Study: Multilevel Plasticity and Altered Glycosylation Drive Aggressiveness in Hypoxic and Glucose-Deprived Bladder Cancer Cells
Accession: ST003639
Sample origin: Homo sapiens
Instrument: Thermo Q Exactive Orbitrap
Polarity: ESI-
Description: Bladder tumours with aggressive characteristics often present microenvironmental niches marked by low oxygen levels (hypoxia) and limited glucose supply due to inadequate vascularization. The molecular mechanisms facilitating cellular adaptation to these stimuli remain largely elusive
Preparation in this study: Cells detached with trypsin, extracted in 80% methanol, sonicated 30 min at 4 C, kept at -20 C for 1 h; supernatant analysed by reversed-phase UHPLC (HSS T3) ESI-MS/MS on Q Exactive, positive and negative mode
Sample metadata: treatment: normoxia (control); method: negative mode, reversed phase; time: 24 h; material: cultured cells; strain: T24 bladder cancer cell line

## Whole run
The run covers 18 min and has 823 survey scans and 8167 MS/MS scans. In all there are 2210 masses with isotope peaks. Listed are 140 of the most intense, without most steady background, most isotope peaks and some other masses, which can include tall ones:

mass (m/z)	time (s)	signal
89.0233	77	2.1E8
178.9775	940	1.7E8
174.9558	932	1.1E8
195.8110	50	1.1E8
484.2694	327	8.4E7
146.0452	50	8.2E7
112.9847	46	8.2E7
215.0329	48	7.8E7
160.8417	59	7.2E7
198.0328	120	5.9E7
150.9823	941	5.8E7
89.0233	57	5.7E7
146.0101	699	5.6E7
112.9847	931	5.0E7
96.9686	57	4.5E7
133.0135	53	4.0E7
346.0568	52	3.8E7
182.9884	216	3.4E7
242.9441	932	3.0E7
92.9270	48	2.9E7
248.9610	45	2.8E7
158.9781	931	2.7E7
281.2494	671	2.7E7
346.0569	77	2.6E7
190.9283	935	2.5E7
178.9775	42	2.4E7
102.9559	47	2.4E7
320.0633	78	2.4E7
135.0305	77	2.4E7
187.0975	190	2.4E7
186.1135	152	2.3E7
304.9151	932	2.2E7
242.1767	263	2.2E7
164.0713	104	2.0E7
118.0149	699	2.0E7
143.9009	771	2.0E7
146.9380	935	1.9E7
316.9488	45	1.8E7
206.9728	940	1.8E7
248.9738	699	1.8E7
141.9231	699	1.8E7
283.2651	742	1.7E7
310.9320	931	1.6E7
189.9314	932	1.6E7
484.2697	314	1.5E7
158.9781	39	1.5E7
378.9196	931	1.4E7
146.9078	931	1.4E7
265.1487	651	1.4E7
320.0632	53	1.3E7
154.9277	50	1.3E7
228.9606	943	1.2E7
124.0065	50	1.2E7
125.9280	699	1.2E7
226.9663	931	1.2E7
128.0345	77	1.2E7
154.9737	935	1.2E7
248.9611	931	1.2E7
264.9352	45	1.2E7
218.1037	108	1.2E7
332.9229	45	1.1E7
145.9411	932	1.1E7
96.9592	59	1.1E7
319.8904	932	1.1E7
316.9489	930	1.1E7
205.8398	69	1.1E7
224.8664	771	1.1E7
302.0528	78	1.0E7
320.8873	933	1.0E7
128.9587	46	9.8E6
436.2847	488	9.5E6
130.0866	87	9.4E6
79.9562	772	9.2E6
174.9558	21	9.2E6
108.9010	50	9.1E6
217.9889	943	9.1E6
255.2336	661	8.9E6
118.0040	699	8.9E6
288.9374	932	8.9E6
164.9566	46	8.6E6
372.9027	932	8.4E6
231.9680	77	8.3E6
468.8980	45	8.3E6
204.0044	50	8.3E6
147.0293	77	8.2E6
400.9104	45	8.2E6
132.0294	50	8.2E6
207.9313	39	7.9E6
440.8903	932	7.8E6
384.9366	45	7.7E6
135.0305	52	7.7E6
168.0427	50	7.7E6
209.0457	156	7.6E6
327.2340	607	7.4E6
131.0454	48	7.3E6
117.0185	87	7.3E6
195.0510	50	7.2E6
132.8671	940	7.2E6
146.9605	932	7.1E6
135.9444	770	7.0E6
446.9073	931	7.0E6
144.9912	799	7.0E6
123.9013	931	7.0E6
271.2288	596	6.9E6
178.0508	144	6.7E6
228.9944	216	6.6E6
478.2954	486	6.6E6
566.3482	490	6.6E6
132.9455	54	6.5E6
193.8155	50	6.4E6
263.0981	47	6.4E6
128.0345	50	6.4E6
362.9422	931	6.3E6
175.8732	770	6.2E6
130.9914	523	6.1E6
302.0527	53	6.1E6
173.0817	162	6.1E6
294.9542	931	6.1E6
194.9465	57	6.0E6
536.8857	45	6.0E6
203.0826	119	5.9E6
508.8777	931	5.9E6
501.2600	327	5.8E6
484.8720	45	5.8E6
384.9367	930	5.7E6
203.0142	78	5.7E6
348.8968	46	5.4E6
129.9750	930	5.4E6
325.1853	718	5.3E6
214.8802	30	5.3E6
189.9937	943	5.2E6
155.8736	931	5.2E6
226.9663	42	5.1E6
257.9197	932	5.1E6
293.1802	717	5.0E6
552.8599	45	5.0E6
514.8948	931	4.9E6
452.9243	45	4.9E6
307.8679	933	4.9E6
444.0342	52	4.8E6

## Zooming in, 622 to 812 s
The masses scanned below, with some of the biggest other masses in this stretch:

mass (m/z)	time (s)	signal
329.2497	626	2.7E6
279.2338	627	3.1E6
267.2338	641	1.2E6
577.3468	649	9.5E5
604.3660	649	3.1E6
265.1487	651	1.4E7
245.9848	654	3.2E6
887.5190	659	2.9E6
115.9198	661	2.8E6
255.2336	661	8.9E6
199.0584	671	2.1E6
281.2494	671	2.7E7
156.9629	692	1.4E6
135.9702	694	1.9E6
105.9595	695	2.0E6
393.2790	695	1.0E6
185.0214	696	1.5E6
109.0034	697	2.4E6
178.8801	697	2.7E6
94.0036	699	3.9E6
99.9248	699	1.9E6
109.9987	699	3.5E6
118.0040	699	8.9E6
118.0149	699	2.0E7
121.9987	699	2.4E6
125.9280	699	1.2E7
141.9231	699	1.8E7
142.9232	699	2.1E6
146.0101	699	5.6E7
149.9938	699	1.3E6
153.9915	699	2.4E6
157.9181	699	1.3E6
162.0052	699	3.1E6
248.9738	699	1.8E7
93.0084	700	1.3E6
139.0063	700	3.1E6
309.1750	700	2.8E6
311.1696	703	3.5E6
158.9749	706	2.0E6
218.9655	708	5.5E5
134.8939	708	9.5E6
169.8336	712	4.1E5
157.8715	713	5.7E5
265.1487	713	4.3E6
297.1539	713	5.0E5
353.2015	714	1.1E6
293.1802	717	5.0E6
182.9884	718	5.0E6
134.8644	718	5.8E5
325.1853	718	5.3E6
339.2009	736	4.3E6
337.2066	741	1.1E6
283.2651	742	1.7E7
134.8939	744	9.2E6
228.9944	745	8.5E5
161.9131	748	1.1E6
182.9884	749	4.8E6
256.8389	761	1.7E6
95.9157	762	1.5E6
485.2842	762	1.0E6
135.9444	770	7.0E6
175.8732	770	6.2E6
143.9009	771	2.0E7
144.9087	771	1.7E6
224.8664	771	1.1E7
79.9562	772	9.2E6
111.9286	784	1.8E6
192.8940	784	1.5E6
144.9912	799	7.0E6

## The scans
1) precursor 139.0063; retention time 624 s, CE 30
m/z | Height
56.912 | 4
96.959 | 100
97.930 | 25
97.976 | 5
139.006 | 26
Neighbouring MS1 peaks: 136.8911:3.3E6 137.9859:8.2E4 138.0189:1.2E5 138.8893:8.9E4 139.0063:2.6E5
Reads as inorganic or metal-containing ion. (p = 0.65)

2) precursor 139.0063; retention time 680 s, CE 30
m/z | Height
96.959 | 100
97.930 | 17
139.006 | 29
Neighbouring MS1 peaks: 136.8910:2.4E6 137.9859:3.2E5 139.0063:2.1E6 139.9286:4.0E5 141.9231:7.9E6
Ion C3H7O4S-, likely [M-H]- of C3H8O4S; structure open. (p = 0.85).
Structure candidates for C3H8O4S [M-H]-, most likely first:
24% propan-2-yl hydrogen sulfate, CC(C)OS(=O)(=O)O
21% propyl hydrogen sulfate, CCCOS(=O)(=O)O
5% 2-hydroxypropane-1-sulfonic acid, CC(O)CS(=O)(=O)O
50% none of these
Peak formulas, by exact mass:
96.959 = HO4S- (C3H6 lost)
139.006 = precursor

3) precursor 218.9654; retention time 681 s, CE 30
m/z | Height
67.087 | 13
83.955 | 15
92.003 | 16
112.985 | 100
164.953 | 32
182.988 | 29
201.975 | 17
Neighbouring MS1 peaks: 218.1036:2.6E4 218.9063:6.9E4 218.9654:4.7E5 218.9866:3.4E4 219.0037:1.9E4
Reads as inorganic or metal-containing ion. (p = 0.65)

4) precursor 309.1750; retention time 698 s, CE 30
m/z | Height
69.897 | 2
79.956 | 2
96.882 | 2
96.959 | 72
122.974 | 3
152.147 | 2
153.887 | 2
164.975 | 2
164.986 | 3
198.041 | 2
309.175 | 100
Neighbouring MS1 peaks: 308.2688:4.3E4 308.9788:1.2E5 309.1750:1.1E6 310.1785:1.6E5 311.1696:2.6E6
Ion C14H29O5S-, likely [M-H]- of C14H30O5S; structure open. (p = 0.94). Likely class: Organic sulfuric acids and derivatives.
Structure candidates for C14H30O5S [M-H]-, most likely first:
11% O=S(=O)(O)OCCCCCCCCCCCCCCO (in silico)
9% 2-hydroxytetradecyl hydrogen sulfate, CCCCCCCCCCCCC(O)COS(=O)(=O)O
8% C12-ae1s (tentative), CCCCCCCCCCCCOCCOS(=O)(=O)O
72% none of these
Peak formulas, by exact mass:
96.959 = HO4S-
122.974 = C2H3O4S-
309.175 = precursor

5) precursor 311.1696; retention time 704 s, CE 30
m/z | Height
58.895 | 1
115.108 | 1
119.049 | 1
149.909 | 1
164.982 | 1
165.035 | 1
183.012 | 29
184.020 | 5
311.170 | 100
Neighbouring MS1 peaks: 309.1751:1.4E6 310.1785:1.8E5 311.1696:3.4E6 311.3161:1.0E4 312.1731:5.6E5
Ion C17H27O3S-, likely [M-H]- of C17H28O3S; structure open. (p = 0.97). Likely class: Benzene and substituted derivatives.
Structure candidates for C17H28O3S [M-H]-, most likely first:
13% 4-undecan-3-ylbenzenesulfonic acid, CCCCCCCCC(CC)c1ccc(S(=O)(=O)O)cc1
11% 4-undecan-6-ylbenzenesulfonic acid, CCCCCC(CCCCC)c1ccc(S(=O)(=O)O)cc1
7% C11-LAS, CCCCCCC(CCCC)c1ccc(S(=O)(=O)O)cc1
7% 4-undecan-2-ylbenzenesulfonic acid, CCCCCCCCCC(C)c1ccc(S(=O)(=O)O)cc1
62% none of these
Peak formulas, by exact mass:
183.012 = C8H7O3S-
311.170 = precursor

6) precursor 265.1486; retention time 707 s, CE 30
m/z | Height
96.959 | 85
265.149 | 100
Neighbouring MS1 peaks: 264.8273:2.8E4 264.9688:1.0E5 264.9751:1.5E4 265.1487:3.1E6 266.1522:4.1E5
Ion C12H25O4S-, likely [M-H]- of C12H26O4S; structure open. (p = 0.78).
Peak formulas, by exact mass:
96.959 = HO4S-
265.149 = precursor

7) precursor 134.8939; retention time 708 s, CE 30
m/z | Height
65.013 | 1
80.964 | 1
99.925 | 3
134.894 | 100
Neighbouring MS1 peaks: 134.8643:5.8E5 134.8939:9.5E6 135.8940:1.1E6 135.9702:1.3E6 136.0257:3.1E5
Reads as inorganic or metal-containing ion. A better scan would help confirm this. (p = 0.78)

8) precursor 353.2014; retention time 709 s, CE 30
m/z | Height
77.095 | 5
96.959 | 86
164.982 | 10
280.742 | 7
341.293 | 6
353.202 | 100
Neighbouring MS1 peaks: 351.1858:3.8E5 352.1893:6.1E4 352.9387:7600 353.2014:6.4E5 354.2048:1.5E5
Candidate ion formulas, none certain: C16H33O6S- 0.14.

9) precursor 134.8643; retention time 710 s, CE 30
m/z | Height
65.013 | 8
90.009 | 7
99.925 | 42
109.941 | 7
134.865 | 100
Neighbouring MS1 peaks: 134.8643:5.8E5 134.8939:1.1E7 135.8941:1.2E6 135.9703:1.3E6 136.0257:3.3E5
Reads as inorganic or metal-containing ion. (p = 0.80) The spectrum may be mixed.

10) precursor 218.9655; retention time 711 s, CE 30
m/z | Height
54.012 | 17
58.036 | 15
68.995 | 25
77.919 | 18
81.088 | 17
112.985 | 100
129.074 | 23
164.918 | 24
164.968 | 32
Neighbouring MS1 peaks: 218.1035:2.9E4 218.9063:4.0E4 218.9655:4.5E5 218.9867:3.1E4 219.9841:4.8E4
Reads as inorganic or metal-containing ion. (p = 0.80)

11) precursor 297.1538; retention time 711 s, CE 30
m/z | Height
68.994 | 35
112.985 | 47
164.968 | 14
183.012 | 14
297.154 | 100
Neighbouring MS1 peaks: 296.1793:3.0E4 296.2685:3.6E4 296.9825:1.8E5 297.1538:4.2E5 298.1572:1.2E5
Ion formula probably C16H25O3S-. This spectrum alone may not be enough to confirm it.

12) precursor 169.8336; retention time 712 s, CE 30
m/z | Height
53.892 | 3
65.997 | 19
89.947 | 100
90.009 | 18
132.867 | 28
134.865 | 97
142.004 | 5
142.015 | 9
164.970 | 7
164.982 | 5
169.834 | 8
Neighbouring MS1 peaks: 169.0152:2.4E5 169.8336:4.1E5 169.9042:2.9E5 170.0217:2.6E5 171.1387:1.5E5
Reads as inorganic or metal-containing ion. (p = 0.80) The spectrum may be mixed.

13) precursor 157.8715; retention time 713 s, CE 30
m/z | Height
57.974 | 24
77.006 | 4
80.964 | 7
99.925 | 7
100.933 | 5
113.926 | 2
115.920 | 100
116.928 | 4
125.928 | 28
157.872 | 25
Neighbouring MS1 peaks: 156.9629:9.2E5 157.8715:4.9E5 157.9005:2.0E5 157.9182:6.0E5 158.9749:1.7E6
Reads as inorganic or metal-containing ion. (p = 0.80) The spectrum may be mixed.

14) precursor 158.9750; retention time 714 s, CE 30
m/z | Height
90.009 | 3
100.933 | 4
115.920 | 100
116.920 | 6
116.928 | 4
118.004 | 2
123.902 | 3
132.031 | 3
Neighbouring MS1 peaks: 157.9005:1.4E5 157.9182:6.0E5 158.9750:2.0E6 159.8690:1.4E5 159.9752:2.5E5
Reads as inorganic or metal-containing ion. (p = 0.80)

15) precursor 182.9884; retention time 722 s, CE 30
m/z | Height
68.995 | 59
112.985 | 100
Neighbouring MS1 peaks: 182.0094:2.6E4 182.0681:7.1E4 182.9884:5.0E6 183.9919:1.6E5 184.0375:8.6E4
The ion is C3HF6O2-. (p = 0.99).
Peak formulas, by exact mass:
68.995 = CF3-
112.985 = C2F3O2- (CHF3 lost)

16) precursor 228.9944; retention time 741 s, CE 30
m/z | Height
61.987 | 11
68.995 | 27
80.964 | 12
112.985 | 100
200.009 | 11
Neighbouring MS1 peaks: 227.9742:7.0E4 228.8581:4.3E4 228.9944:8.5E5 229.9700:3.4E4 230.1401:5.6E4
Ion formula probably C4H3F6O4-. (p = 0.90).
Peak formulas, by exact mass:
68.995 = CF3-
112.985 = C2F3O2-

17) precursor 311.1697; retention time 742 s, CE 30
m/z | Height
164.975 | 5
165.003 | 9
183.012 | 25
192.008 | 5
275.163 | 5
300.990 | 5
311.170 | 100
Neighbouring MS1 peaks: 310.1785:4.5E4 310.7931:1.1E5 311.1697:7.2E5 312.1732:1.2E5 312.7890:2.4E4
Ion formula probably C17H27O3S-. A better scan would help confirm this. (p = 0.72).
Structure candidates for C17H28O3S [M-H]-, most likely first:
26% 4-undecan-3-ylbenzenesulfonic acid, CCCCCCCCC(CC)c1ccc(S(=O)(=O)O)cc1
4% C11-LAS, CCCCCCC(CCCC)c1ccc(S(=O)(=O)O)cc1
70% none of these
Peak formulas, by exact mass:
183.012 = C8H7O3S-
275.163 = C17H23O3-
311.170 = precursor

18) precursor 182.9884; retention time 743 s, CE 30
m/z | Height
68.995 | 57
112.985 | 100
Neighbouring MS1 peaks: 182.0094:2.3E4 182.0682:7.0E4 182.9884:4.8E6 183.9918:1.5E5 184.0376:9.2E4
Ion formula probably C3HF6O2-. (p = 0.82).
Peak formulas, by exact mass:
68.995 = CF3-
112.985 = C2F3O2- (CHF3 lost)

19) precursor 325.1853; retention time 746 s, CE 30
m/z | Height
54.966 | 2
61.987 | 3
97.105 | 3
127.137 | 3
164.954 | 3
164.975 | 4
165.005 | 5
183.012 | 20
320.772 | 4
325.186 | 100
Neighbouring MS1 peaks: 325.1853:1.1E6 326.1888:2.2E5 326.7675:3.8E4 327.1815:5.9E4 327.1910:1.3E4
The ion is C18H29O3S-. A better scan would help confirm this.

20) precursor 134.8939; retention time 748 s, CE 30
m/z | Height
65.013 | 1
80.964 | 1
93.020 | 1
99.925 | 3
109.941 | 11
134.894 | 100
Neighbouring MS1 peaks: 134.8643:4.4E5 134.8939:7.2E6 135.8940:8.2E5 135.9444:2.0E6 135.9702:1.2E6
Reads as inorganic or metal-containing ion. (p = 0.80)

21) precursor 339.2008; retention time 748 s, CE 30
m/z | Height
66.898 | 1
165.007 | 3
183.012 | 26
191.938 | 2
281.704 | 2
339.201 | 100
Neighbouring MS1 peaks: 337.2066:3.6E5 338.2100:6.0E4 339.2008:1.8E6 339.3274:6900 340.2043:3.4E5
Ion formula probably C19H31O3S-. (p = 0.62).
Structure candidates for C19H32O3S [M-H]-, most likely first:
10% 4-tridecan-3-ylbenzenesulfonic acid, CCCCCCCCCCC(CC)c1ccc(S(=O)(=O)O)cc1
90% none of these
Peak formulas, by exact mass:
183.012 = C8H7O3S-
339.201 = precursor

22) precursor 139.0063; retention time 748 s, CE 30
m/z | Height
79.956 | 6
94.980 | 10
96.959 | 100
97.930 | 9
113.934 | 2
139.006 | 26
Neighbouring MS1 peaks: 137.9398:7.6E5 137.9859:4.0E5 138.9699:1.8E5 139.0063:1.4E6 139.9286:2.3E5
Ion C3H7O4S-, likely [M-H]- of C3H8O4S; structure open. (p = 0.85).
Structure candidates for C3H8O4S [M-H]-, most likely first:
24% propan-2-yl hydrogen sulfate, CC(C)OS(=O)(=O)O
21% propyl hydrogen sulfate, CCCOS(=O)(=O)O
5% 2-hydroxypropane-1-sulfonic acid, CC(O)CS(=O)(=O)O
50% none of these
Peak formulas, by exact mass:
94.980 = CH3O3S- (C2H4O lost)
96.959 = HO4S- (C3H6 lost)
139.006 = precursor

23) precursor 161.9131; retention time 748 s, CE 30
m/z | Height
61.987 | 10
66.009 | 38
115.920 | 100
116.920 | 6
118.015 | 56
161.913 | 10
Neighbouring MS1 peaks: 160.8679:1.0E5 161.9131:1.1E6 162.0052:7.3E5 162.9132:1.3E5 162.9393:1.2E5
Reads as inorganic or metal-containing ion. (p = 0.80)

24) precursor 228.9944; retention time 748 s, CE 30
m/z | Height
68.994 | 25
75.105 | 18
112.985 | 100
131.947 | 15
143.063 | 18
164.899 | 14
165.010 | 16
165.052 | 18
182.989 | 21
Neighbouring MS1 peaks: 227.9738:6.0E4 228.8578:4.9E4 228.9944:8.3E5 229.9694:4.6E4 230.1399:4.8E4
Ion formula probably C4H3F6O4-. A better scan would help confirm this. (p = 0.90).
Peak formulas, by exact mass:
68.994 = CF3-
112.985 = C2F3O2-
182.989 = C3HF6O2- (CH2O2 lost)

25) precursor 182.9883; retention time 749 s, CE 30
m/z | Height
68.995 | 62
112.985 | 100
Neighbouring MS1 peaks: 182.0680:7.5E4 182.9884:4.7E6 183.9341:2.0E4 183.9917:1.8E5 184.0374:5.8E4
The ion is C3HF6O2-. (p = 0.99).
Peak formulas, by exact mass:
68.995 = CF3-
112.985 = C2F3O2- (CHF3 lost)

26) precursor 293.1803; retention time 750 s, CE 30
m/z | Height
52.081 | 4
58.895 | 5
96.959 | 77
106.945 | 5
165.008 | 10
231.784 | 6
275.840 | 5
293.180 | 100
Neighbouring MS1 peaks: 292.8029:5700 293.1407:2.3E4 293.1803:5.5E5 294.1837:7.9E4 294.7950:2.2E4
Ion C14H29O4S-, likely [M-H]- of C14H30O4S; structure open. (p = 0.95).
Structure candidates for C14H30O4S [M-H]-, most likely first:
49% sodium-tetradecyl-sulfate, CCCCC(CC)CCC(CC(C)C)OS(=O)(=O)O
5% Myristyl sulfate, CCCCCCCCCCCCCCOS(=O)(=O)O
4% tetradecan-2-yl hydrogen sulfate, CCCCCCCCCCCCC(C)OS(=O)(=O)O
3% tetradecan-3-yl hydrogen sulfate, CCCCCCCCCCCC(CC)OS(=O)(=O)O
3% 7-methyltridecyl hydrogen sulfate, CCCCCCC(C)CCCCCCOS(=O)(=O)O
36% none of these
Peak formulas, by exact mass:
96.959 = HO4S-
293.180 = precursor

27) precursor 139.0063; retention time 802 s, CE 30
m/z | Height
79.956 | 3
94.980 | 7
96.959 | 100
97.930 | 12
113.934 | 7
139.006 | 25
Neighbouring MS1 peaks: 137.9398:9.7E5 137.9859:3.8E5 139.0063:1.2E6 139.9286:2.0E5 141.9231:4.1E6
Ion C3H7O4S-, likely [M-H]- of C3H8O4S; structure open. (p = 0.85).
Structure candidates for C3H8O4S [M-H]-, most likely first:
24% propan-2-yl hydrogen sulfate, CC(C)OS(=O)(=O)O
21% propyl hydrogen sulfate, CCCOS(=O)(=O)O
5% 2-hydroxypropane-1-sulfonic acid, CC(O)CS(=O)(=O)O
50% none of these
Peak formulas, by exact mass:
94.980 = CH3O3S- (C2H4O lost)
96.959 = HO4S- (C3H6 lost)
139.006 = precursor

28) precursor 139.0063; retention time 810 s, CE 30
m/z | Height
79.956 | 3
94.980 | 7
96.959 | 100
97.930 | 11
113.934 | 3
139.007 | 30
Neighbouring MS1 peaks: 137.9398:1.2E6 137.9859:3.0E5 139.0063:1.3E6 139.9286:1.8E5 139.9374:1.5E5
Ion C3H7O4S-, likely [M-H]- of C3H8O4S; structure open. (p = 0.85).
Structure candidates for C3H8O4S [M-H]-, most likely first:
24% propan-2-yl hydrogen sulfate, CC(C)OS(=O)(=O)O
21% propyl hydrogen sulfate, CCCOS(=O)(=O)O
5% 2-hydroxypropane-1-sulfonic acid, CC(O)CS(=O)(=O)O
50% none of these
Peak formulas, by exact mass:
94.980 = CH3O3S- (C2H4O lost)
96.959 = HO4S- (C3H6 lost)
139.007 = precursor

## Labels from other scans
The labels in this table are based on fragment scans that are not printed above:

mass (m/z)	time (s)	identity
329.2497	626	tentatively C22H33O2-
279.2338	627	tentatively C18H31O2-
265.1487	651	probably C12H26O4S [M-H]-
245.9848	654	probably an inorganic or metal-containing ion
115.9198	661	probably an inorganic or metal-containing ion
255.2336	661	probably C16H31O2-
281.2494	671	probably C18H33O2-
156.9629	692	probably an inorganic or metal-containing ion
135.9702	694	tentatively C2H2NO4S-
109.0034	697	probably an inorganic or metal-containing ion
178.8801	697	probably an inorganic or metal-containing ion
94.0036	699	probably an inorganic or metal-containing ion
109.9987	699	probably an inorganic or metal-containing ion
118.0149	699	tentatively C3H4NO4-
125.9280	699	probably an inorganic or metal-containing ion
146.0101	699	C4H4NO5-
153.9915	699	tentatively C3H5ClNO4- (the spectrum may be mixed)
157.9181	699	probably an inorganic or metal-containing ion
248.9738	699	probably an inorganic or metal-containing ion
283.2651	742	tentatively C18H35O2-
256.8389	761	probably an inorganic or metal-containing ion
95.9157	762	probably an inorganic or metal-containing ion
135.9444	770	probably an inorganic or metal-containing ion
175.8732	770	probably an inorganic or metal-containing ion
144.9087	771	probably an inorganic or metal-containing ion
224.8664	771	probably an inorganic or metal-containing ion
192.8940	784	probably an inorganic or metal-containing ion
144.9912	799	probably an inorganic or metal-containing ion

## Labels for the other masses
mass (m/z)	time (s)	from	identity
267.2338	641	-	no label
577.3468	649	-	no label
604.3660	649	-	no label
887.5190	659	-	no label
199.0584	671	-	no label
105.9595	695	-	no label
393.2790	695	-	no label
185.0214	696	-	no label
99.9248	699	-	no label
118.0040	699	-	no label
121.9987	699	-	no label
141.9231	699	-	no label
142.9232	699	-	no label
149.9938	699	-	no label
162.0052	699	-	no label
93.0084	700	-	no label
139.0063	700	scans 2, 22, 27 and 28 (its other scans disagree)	probably C3H8O4S [M-H]-
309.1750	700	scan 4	probably C14H30O5S [M-H]-
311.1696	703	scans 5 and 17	probably C17H28O3S [M-H]-
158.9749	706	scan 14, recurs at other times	probably an inorganic or metal-containing ion (perhaps background, or a peak's tail)
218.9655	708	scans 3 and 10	probably an inorganic or metal-containing ion
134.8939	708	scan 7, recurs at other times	probably an inorganic or metal-containing ion (perhaps background, or a peak's tail)
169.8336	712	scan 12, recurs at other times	probably an inorganic or metal-containing ion (perhaps background, or a peak's tail)
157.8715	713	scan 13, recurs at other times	probably an inorganic or metal-containing ion (perhaps background, or a peak's tail)
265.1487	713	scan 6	probably C12H26O4S [M-H]-
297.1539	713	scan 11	tentatively C16H25O3S-
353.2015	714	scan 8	no label
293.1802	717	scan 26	probably C14H30O4S [M-H]-
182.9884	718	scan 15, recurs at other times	C3HF6O2- (perhaps background, or a peak's tail)
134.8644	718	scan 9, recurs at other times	probably an inorganic or metal-containing ion (perhaps background, or a peak's tail)
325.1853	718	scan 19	probably C18H29O3S-
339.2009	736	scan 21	tentatively C19H31O3S-
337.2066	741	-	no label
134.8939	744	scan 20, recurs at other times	probably an inorganic or metal-containing ion (perhaps background, or a peak's tail)
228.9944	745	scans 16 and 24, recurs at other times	tentatively C4H3F6O4- (perhaps background, or a peak's tail)
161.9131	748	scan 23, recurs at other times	probably an inorganic or metal-containing ion (perhaps background, or a peak's tail)
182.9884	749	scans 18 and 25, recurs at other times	tentatively C3HF6O2- (perhaps background, or a peak's tail)
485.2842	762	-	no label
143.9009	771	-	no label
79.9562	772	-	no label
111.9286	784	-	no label